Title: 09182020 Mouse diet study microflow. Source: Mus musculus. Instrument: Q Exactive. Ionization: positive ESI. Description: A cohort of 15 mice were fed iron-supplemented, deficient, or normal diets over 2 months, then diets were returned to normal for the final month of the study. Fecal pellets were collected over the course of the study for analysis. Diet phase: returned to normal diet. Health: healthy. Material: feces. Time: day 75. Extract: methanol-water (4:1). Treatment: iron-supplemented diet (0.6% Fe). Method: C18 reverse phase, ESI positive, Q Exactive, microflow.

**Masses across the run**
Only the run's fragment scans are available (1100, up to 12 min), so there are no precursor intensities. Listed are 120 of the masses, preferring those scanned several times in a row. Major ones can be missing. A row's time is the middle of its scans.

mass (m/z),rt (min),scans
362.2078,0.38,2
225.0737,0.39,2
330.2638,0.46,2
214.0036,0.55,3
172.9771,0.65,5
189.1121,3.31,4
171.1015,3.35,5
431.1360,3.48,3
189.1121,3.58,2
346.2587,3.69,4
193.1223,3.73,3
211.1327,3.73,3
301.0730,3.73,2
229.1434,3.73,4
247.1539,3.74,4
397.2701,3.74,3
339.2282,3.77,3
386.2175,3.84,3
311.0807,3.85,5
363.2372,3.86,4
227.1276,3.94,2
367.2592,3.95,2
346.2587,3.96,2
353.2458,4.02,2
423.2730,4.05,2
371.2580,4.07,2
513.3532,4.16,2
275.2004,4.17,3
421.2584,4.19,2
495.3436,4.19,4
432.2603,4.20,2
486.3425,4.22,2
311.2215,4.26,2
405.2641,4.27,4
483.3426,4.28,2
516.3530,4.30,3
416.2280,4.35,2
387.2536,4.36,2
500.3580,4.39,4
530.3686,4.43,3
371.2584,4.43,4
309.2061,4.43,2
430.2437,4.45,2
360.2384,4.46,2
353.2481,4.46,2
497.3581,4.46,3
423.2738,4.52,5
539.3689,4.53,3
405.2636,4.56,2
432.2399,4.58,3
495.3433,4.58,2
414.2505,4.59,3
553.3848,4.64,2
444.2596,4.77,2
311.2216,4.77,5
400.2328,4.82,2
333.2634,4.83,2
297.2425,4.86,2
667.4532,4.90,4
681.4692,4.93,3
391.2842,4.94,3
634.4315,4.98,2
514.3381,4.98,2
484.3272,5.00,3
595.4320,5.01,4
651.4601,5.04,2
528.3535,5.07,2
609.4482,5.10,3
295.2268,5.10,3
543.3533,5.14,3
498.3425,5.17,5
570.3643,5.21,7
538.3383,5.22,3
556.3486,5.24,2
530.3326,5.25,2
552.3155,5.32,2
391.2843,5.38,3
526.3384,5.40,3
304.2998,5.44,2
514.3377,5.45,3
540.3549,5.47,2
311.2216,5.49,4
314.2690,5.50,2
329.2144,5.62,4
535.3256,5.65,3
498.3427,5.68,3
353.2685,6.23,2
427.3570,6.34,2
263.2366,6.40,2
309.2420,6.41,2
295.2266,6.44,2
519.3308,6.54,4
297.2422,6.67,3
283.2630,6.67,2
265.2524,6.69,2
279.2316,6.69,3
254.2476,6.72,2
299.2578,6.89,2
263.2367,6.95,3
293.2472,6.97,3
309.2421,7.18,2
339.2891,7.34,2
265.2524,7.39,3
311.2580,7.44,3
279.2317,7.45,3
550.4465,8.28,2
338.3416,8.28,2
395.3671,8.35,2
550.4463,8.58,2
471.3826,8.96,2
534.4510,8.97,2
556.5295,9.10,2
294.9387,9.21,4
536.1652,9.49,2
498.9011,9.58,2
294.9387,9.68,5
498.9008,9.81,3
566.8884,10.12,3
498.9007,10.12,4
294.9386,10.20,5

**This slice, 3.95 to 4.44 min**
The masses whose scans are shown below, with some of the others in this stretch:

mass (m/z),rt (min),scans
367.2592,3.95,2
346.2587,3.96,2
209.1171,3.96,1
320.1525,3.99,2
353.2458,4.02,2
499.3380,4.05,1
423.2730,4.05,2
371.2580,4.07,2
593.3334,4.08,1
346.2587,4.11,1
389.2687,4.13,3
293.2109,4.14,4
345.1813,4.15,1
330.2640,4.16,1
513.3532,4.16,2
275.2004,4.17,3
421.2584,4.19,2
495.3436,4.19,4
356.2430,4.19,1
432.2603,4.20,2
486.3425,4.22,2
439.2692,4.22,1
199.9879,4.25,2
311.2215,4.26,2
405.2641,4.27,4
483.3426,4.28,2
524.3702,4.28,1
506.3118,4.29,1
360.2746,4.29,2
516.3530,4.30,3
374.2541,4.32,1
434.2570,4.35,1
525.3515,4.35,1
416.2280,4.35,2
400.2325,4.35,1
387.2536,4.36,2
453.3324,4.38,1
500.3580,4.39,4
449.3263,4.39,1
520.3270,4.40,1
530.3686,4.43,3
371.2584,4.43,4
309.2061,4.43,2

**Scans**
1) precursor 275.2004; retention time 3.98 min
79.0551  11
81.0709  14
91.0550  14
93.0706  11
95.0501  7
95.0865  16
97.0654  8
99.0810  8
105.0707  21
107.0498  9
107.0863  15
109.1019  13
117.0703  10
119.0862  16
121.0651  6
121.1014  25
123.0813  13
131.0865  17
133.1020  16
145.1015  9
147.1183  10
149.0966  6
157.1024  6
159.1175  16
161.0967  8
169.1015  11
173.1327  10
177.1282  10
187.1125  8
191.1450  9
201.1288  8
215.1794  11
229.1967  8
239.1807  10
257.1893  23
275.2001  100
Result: Ion formula C18H27O2+; adduct and structure open. (p = 1.00).
Peak formulas, by exact mass:
79.0551 C6H7+
81.0709 C6H9+
91.0550 C7H7+
93.0706 C7H9+
95.0501 C6H7O+
95.0865 C7H11+
97.0654 C6H9O+
99.0810 C6H11O+
105.0707 C8H9+
107.0498 C7H7O+
107.0863 C8H11+
109.1019 C8H13+
117.0703 C9H9+
119.0862 C9H11+
121.0651 C8H9O+
123.0813 C8H11O+
131.0865 C10H11+
145.1015 C11H13+
149.0966 C10H13O+
157.1024 C12H13+
159.1175 C12H15+
161.0967 C11H13O+
173.1327 C13H17+
177.1282 C12H17O+
187.1125 C13H15O+
201.1288 C14H17O+
215.1794 C16H23+
239.1807 C18H23+
275.2001 precursor

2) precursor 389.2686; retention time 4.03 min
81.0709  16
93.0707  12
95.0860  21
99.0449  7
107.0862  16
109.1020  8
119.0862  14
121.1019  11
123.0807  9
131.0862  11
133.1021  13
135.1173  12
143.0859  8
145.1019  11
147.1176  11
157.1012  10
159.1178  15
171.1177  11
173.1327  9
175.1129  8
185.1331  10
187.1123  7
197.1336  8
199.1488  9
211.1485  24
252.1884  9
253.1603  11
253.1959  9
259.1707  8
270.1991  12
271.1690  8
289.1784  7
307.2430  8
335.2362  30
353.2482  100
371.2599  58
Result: Likely formula C24H40O6 ([M+H-2H2O]+, ion C24H37O4+). (p = 0.82). Likely class: Steroids and steroid derivatives.
Possible structures (probability):
11% 3beta,7alpha,12alpha-Trihydroxychol-5-en-24-oic Acid, CC(CCC(=O)O)C1CCC2C3C(O)C=C4CC(O)CCC4(C)C3CC(O)C12C as [M+H-H2O]+
5% CC(CCC(=O)O)C1CCC2C3C(O)C(O)C4CC(O)CCC4(C)C3CC(O)C12C as [M+H-2H2O]+
4% CC(CCC(=O)O)C1CCC2C3C(=O)C(O)C4CC(O)CCC4(C)C3CCC12C as [M+H-H2O]+
80% something else
Peak formulas, by exact mass:
81.0709 C6H9+
93.0707 C7H9+
95.0860 C7H11+
99.0449 C5H7O2+
107.0862 C8H11+
109.1020 C8H13+
119.0862 C9H11+
123.0807 C8H11O+
131.0862 C10H11+
143.0859 C11H11+
145.1019 C11H13+
147.1176 C11H15+
157.1012 C12H13+
159.1178 C12H15+
171.1177 C13H15+
173.1327 C13H17+
175.1129 C12H15O+
185.1331 C14H17+
187.1123 C13H15O+
197.1336 C15H17+
199.1488 C15H19+
211.1485 C16H19+
253.1959 C19H25+
259.1707 C17H23O2+
270.1991 C19H26O+•
271.1690 C18H23O2+
307.2430 C23H31+
353.2482 C24H33O2+
371.2599 C24H35O3+

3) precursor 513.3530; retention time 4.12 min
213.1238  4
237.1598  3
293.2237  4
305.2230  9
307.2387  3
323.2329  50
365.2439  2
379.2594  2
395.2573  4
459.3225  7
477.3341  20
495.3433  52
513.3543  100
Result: C27H49N2O7+ fits the precursor's mass; [M+H]+ of C27H48N2O7. Structure not assigned.
Peak formulas, by exact mass:
213.1238 C10H17N2O3+
237.1598 C13H21N2O2+
293.2237 C17H29N2O2+
305.2230 C18H29N2O2+
307.2387 C18H31N2O2+
323.2329 C18H31N2O3+
365.2439 C20H33N2O4+
459.3225 C27H43N2O4+
477.3341 C27H45N2O5+
495.3433 C27H47N2O6+
513.3543 precursor

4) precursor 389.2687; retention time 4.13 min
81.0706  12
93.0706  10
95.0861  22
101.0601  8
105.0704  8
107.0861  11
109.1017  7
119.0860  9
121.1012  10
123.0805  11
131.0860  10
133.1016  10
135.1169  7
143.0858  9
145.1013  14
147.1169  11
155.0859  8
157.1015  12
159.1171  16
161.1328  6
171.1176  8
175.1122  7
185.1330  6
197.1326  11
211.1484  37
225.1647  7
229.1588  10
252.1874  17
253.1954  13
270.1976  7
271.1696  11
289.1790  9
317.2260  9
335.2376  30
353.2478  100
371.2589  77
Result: Ion formula C24H37O4+; adduct and structure open. (p = 1.00). Likely class: Steroids and steroid derivatives.
Peak formulas, by exact mass:
81.0706 C6H9+
93.0706 C7H9+
95.0861 C7H11+
101.0601 C5H9O2+
105.0704 C8H9+
107.0861 C8H11+
109.1017 C8H13+
119.0860 C9H11+
123.0805 C8H11O+
131.0860 C10H11+
143.0858 C11H11+
145.1013 C11H13+
147.1169 C11H15+
155.0859 C12H11+
157.1015 C12H13+
159.1171 C12H15+
161.1328 C12H17+
171.1176 C13H15+
175.1122 C12H15O+
185.1330 C14H17+
197.1326 C15H17+
211.1484 C16H19+
225.1647 C17H21+
229.1588 C16H21O+
252.1874 C19H24+•
253.1954 C19H25+
271.1696 C18H23O2+
335.2376 C24H31O+
353.2478 C24H33O2+
371.2589 C24H35O3+

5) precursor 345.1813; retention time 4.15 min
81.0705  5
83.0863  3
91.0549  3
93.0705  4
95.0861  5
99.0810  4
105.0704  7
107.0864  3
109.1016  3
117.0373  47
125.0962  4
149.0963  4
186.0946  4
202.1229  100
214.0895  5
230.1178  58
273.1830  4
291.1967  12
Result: Fragments with one fitting formula: 105.0704 C8H9+, 95.0861 C7H11+, 81.0705 C6H9+.

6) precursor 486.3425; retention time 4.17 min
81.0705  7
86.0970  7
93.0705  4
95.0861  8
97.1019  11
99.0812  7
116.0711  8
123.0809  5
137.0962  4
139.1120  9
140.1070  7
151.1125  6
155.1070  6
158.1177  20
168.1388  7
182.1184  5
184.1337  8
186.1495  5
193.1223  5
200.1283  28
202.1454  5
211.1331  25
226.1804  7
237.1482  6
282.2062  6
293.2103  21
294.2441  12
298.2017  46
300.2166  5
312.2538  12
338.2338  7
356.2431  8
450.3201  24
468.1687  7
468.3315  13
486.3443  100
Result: Tentative composition C26H48NO7+. (p = 0.51).
Peak formulas, by exact mass:
81.0705 C6H9+
86.0970 C5H12N+
93.0705 C7H9+
95.0861 C7H11+
97.1019 C7H13+
99.0812 C6H11O+
116.0711 C5H10NO2+
123.0809 C8H11O+
137.0962 C9H13O+
139.1120 C9H15O+
140.1070 C8H14NO+
151.1125 C10H15O+
155.1070 C9H15O2+
158.1177 C8H16NO2+
168.1388 C10H18NO+
182.1184 C10H16NO2+
184.1337 C10H18NO2+
186.1495 C10H20NO2+
193.1223 C12H17O2+
200.1283 C10H18NO3+
211.1331 C12H19O3+
226.1804 C13H24NO2+
237.1482 C14H21O3+
282.2062 C16H28NO3+
294.2441 C18H32NO2+
298.2017 C16H28NO4+
312.2538 C18H34NO3+
338.2338 C19H32NO4+
356.2431 C19H34NO5+
468.3315 C26H46NO6+
486.3443 precursor

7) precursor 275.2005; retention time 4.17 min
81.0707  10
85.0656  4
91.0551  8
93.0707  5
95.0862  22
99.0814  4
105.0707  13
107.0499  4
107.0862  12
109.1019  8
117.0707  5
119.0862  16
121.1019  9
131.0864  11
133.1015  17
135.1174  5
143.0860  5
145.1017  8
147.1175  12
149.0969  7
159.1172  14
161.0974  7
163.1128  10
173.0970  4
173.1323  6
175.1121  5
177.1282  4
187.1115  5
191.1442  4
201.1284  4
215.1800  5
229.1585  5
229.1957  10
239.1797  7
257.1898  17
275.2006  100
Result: Ion formula C18H27O2+; adduct and structure open. (p = 1.00).
Peak formulas, by exact mass:
81.0707 C6H9+
85.0656 C5H9O+
91.0551 C7H7+
93.0707 C7H9+
95.0862 C7H11+
99.0814 C6H11O+
105.0707 C8H9+
107.0499 C7H7O+
107.0862 C8H11+
109.1019 C8H13+
117.0707 C9H9+
119.0862 C9H11+
131.0864 C10H11+
143.0860 C11H11+
145.1017 C11H13+
147.1175 C11H15+
149.0969 C10H13O+
159.1172 C12H15+
161.0974 C11H13O+
163.1128 C11H15O+
173.0970 C12H13O+
173.1323 C13H17+
175.1121 C12H15O+
177.1282 C12H17O+
187.1115 C13H15O+
191.1442 C13H19O+
201.1284 C14H17O+
215.1800 C16H23+
229.1585 C16H21O+
229.1957 C17H25+
239.1797 C18H23+
257.1898 C18H25O+
275.2006 precursor

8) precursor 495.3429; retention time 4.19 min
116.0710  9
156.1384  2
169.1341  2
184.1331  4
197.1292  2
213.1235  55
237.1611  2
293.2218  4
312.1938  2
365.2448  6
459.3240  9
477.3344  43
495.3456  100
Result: Appears at about the same time as scan 3, and together they fit one molecule, C27H48N2O7, as [M+H]+ there and [M+H-H2O]+ here. The ion is then C27H47N2O6+.
Peak formulas, by exact mass:
116.0710 C5H10NO2+
169.1341 C9H17N2O+
184.1331 C10H18NO2+
197.1292 C10H17N2O2+
213.1235 C10H17N2O3+
237.1611 C13H21N2O2+
365.2448 C20H33N2O4+
459.3240 C27H43N2O4+
477.3344 C27H45N2O5+
495.3456 precursor

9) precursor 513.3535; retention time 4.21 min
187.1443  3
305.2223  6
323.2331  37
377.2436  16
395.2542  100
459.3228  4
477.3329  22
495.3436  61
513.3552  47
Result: Tentative composition C27H49N2O7+. (p = 0.66).
Peak formulas, by exact mass:
305.2223 C18H29N2O2+
323.2331 C18H31N2O3+
395.2542 C21H35N2O5+
459.3228 C27H43N2O4+
477.3329 C27H45N2O5+
495.3436 C27H47N2O6+
513.3552 precursor

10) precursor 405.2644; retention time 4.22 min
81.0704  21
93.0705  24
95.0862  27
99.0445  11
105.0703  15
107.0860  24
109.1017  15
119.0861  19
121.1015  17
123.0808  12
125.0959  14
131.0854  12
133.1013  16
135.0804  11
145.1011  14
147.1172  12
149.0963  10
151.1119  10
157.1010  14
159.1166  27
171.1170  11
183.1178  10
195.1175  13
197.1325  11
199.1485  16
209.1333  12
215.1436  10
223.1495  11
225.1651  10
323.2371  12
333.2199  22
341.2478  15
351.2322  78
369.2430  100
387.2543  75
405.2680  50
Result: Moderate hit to 3a-7,12-diketo-cholanic-acid, CC(CCC(=O)O)C1CCC2C3C(=O)CC4CC(O)CCC4(C)C3CC(=O)C12C; C24H36O5 as [M+H]+. The formula is firmer than the structure. Compound class: Steroids and steroid derivatives.
Peak formulas, by exact mass:
93.0705 C7H9+
95.0862 C7H11+
105.0703 C8H9+
107.0860 C8H11+
109.1017 C8H13+
119.0861 C9H11+
131.0854 C10H11+
145.1011 C11H13+
147.1172 C11H15+
149.0963 C10H13O+
157.1010 C12H13+
159.1166 C12H15+
171.1170 C13H15+
183.1178 C14H15+
195.1175 C15H15+
197.1325 C15H17+
199.1485 C15H19+
209.1333 C16H17+
215.1436 C15H19O+
323.2371 C23H31O+
341.2478 C23H33O2+
351.2322 C24H31O2+
369.2430 C24H33O3+
387.2543 C24H35O4+
405.2680 precursor

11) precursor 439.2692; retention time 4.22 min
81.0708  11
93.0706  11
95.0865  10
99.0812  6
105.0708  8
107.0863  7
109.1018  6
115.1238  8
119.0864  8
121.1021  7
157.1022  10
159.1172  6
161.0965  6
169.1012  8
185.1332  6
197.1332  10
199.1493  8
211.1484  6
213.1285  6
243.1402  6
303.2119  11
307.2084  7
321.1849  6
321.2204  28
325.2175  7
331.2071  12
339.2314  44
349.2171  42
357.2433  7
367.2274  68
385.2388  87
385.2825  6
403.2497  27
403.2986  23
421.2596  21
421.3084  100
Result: Likely formula C24H38O7 ([M+H]+, ion C24H39O7+). (p = 0.93). Likely class: Steroids and steroid derivatives.
Peak formulas, by exact mass:
81.0708 C6H9+
93.0706 C7H9+
95.0865 C7H11+
99.0812 C6H11O+
105.0708 C8H9+
107.0863 C8H11+
109.1018 C8H13+
119.0864 C9H11+
157.1022 C12H13+
159.1172 C12H15+
161.0965 C11H13O+
169.1012 C13H13+
185.1332 C14H17+
197.1332 C15H17+
199.1493 C15H19+
211.1484 C16H19+
213.1285 C15H17O+
303.2119 C23H27+
321.1849 C22H25O2+
325.2175 C22H29O2+
349.2171 C24H29O2+
357.2433 C23H33O3+
367.2274 C24H31O3+
385.2388 C24H33O4+
403.2497 C24H35O5+
421.2596 C24H37O6+

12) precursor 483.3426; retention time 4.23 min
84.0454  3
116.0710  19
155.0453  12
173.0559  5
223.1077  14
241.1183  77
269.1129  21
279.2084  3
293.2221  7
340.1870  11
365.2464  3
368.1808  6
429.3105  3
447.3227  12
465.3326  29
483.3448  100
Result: Ion formula C26H47N2O6+; adduct and structure open. (p = 0.94).
Possible structures for C26H46N2O6 [M+H]+ (probability):
11% COC(C(=O)NC1CCCCN(CCC2CCCCC2)C1=O)C(O)C(O)C(O)C=CC(C)(C)C (in silico)
89% something else
Peak formulas, by exact mass:
84.0454 C4H6NO+
116.0710 C5H10NO2+
155.0453 C6H7N2O3+
173.0559 C6H9N2O4+
223.1077 C11H15N2O3+
241.1183 C11H17N2O4+
269.1129 C12H17N2O5+
293.2221 C17H29N2O2+
447.3227 C26H43N2O4+
465.3326 C26H45N2O5+
483.3448 precursor

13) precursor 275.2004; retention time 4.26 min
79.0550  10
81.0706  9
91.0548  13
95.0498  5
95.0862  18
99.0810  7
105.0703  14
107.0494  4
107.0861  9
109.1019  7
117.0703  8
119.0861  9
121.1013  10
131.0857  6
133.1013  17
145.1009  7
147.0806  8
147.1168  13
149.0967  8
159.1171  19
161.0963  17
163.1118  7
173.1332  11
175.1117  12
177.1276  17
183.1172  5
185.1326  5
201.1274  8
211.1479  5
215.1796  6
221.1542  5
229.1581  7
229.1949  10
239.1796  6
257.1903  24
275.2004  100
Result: Ion formula C18H27O2+; adduct and structure open. (p = 1.00).
Peak formulas, by exact mass:
79.0550 C6H7+
81.0706 C6H9+
91.0548 C7H7+
95.0498 C6H7O+
95.0862 C7H11+
99.0810 C6H11O+
105.0703 C8H9+
107.0494 C7H7O+
107.0861 C8H11+
109.1019 C8H13+
117.0703 C9H9+
119.0861 C9H11+
131.0857 C10H11+
145.1009 C11H13+
147.0806 C10H11O+
147.1168 C11H15+
149.0967 C10H13O+
159.1171 C12H15+
161.0963 C11H13O+
163.1118 C11H15O+
173.1332 C13H17+
175.1117 C12H15O+
177.1276 C12H17O+
185.1326 C14H17+
201.1274 C14H17O+
211.1479 C16H19+
215.1796 C16H23+
221.1542 C14H21O2+
229.1949 C17H25+
239.1796 C18H23+
257.1903 C18H25O+
275.2004 precursor

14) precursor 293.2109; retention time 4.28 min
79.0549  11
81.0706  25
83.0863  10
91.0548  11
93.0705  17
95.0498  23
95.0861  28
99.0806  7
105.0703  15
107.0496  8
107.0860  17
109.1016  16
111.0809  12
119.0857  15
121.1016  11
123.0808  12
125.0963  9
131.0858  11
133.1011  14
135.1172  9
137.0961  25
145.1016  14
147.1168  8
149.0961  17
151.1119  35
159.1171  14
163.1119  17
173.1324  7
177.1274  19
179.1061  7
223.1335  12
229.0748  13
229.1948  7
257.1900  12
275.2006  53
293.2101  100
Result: Ion formula C18H29O3+; adduct and structure open. (p = 1.00). Likely class: Fatty Acyls.
Peak formulas, by exact mass:
79.0549 C6H7+
81.0706 C6H9+
83.0863 C6H11+
91.0548 C7H7+
93.0705 C7H9+
95.0498 C6H7O+
95.0861 C7H11+
99.0806 C6H11O+
105.0703 C8H9+
107.0496 C7H7O+
107.0860 C8H11+
109.1016 C8H13+
111.0809 C7H11O+
119.0857 C9H11+
123.0808 C8H11O+
125.0963 C8H13O+
131.0858 C10H11+
137.0961 C9H13O+
145.1016 C11H13+
147.1168 C11H15+
149.0961 C10H13O+
151.1119 C10H15O+
159.1171 C12H15+
163.1119 C11H15O+
173.1324 C13H17+
177.1274 C12H17O+
179.1061 C11H15O2+
223.1335 C13H19O3+
229.1948 C17H25+
257.1900 C18H25O+
275.2006 C18H27O2+
293.2101 precursor

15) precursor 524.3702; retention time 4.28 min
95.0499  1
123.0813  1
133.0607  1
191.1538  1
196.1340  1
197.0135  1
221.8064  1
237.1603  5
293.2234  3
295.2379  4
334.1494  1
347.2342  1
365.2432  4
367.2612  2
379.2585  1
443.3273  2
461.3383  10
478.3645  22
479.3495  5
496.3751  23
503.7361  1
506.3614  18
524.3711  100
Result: Neutral losses: H2O to 506.3614, CH3NO to 479.3495. Candidate ion formulas, none certain: C28H50N3O6+ 0.70. Top candidate: [M+H]+ of C28H49N3O6. Assuming C28H50N3O6+: fragment formulas: 506.3614 C28H48N3O5+, 496.3751 C27H50N3O5+, 479.3495 C27H47N2O5+, 478.3645 C27H48N3O4+, 461.3383 C27H45N2O4+, 443.3273 C27H43N2O3+, 367.2612 C20H35N2O4+, 365.2432 C20H33N2O4+, 347.2342 C20H31N2O3+, 295.2379 C17H31N2O2+, 293.2234 C17H29N2O2+, 237.1603 C13H21N2O2+, 196.1340 C11H18NO2+, 133.0607 C4H9N2O3+.

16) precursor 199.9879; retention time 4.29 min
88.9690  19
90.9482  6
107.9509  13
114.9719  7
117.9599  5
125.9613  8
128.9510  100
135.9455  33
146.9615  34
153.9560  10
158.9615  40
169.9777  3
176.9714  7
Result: Likely inorganic or metal-containing ion. (p = 0.80)

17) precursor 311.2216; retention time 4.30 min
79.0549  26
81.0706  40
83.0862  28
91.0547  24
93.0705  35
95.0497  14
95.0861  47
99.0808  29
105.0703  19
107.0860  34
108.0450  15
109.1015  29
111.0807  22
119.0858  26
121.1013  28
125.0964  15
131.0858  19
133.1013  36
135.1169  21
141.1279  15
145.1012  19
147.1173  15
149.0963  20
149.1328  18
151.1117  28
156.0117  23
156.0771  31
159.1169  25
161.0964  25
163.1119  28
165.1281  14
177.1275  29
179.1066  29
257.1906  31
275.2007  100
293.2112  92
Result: Ion formula C18H31O4+; adduct and structure open. (p = 1.00).
Peak formulas, by exact mass:
79.0549 C6H7+
81.0706 C6H9+
83.0862 C6H11+
91.0547 C7H7+
93.0705 C7H9+
95.0497 C6H7O+
95.0861 C7H11+
99.0808 C6H11O+
105.0703 C8H9+
107.0860 C8H11+
109.1015 C8H13+
111.0807 C7H11O+
119.0858 C9H11+
125.0964 C8H13O+
131.0858 C10H11+
141.1279 C9H17O+
145.1012 C11H13+
147.1173 C11H15+
149.0963 C10H13O+
149.1328 C11H17+
151.1117 C10H15O+
159.1169 C12H15+
161.0964 C11H13O+
163.1119 C11H15O+
165.1281 C11H17O+
177.1275 C12H17O+
179.1066 C11H15O2+
257.1906 C18H25O+
275.2007 C18H27O2+
293.2112 C18H29O3+

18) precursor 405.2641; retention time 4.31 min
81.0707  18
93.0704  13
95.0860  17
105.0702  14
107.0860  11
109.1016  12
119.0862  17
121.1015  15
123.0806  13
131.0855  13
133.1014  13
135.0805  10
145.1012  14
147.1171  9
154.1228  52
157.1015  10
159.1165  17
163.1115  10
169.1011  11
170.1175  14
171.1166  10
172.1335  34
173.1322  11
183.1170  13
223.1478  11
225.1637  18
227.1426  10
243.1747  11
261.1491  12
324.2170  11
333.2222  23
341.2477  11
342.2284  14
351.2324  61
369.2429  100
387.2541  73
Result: Ion formula C24H37O5+; adduct and structure open. (p = 0.93). Likely class: Steroids and steroid derivatives.
Peak formulas, by exact mass:
81.0707 C6H9+
93.0704 C7H9+
95.0860 C7H11+
105.0702 C8H9+
107.0860 C8H11+
109.1016 C8H13+
119.0862 C9H11+
123.0806 C8H11O+
131.0855 C10H11+
135.0805 C9H11O+
145.1012 C11H13+
147.1171 C11H15+
157.1015 C12H13+
159.1165 C12H15+
163.1115 C11H15O+
169.1011 C13H13+
171.1166 C13H15+
173.1322 C13H17+
183.1170 C14H15+
225.1637 C17H21+
227.1426 C16H19O+
243.1747 C17H23O+
261.1491 C16H21O3+
333.2222 C24H29O+
341.2477 C23H33O2+
351.2324 C24H31O2+
369.2429 C24H33O3+
387.2541 C24H35O4+

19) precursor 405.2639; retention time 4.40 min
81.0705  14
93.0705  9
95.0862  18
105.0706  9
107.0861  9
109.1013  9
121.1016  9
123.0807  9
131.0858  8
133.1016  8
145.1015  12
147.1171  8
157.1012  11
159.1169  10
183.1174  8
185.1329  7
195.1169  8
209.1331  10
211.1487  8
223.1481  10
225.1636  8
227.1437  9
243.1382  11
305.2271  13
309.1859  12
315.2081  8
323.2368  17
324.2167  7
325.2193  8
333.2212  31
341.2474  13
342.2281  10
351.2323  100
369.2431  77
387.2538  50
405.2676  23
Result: Ion formula C24H37O5+; adduct and structure open. (p = 1.00). Likely class: Steroids and steroid derivatives.
Peak formulas, by exact mass:
81.0705 C6H9+
93.0705 C7H9+
95.0862 C7H11+
105.0706 C8H9+
107.0861 C8H11+
109.1013 C8H13+
123.0807 C8H11O+
131.0858 C10H11+
145.1015 C11H13+
147.1171 C11H15+
157.1012 C12H13+
159.1169 C12H15+
183.1174 C14H15+
185.1329 C14H17+
195.1169 C15H15+
209.1331 C16H17+
211.1487 C16H19+
225.1636 C17H21+
227.1437 C16H19O+
243.1382 C16H19O2+
305.2271 C23H29+
309.1859 C21H25O2+
323.2368 C23H31O+
333.2212 C24H29O+
341.2474 C23H33O2+
351.2323 C24H31O2+
369.2431 C24H33O3+
387.2538 C24H35O4+
405.2676 precursor

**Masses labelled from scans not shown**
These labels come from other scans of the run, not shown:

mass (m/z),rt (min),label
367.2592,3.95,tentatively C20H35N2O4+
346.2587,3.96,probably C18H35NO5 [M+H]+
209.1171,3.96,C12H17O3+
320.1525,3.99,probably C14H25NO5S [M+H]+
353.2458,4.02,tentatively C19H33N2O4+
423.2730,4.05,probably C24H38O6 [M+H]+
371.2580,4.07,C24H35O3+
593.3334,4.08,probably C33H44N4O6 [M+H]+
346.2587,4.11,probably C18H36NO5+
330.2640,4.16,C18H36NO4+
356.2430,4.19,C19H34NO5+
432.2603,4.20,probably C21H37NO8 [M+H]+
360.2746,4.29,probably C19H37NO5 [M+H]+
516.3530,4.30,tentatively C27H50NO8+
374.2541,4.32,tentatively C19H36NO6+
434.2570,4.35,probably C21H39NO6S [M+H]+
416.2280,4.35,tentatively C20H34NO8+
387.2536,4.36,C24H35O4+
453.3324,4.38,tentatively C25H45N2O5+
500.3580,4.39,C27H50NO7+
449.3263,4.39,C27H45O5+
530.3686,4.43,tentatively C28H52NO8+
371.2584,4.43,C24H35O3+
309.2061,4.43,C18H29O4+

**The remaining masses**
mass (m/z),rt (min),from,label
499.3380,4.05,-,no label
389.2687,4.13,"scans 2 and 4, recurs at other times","probably C24H40O6 [M+H-2H2O]+ (perhaps background, or a peak's tail)"
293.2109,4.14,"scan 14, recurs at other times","C18H29O3+ (perhaps background, or a peak's tail)"
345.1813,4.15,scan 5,no label
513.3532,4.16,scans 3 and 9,probably C27H48N2O7 [M+H]+
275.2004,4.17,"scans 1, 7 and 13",C18H27O2+
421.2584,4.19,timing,probably [M+H-H2O]+ of the molecule that gives 439.2692 (C24H38O7)
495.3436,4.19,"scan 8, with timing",probably [M+H-H2O]+ of the molecule that gives 513.3532 (C27H48N2O7)
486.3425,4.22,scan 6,tentatively C26H48NO7+
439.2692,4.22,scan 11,probably C24H38O7 [M+H]+
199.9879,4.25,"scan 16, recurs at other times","probably an inorganic or metal-containing ion (perhaps background, or a peak's tail)"
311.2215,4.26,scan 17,C18H31O4+
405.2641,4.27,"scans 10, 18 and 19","tentatively 3a-7,12-diketo-cholanic-acid or an isomer, C24H36O5 [M+H]+"
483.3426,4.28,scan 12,C26H47N2O6+
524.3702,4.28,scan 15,no label
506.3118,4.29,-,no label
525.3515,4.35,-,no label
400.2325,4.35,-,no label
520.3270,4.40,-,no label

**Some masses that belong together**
- At 4.16 min, 2 masses probably come from one molecule, C27H48N2O7: 513.3532 [M+H]+ and 495.3436 [M+H-H2O]+.
- At 4.22 min, 2 masses probably come from one molecule, C24H38O7: 439.2692 [M+H]+ and 421.2584 [M+H-H2O]+.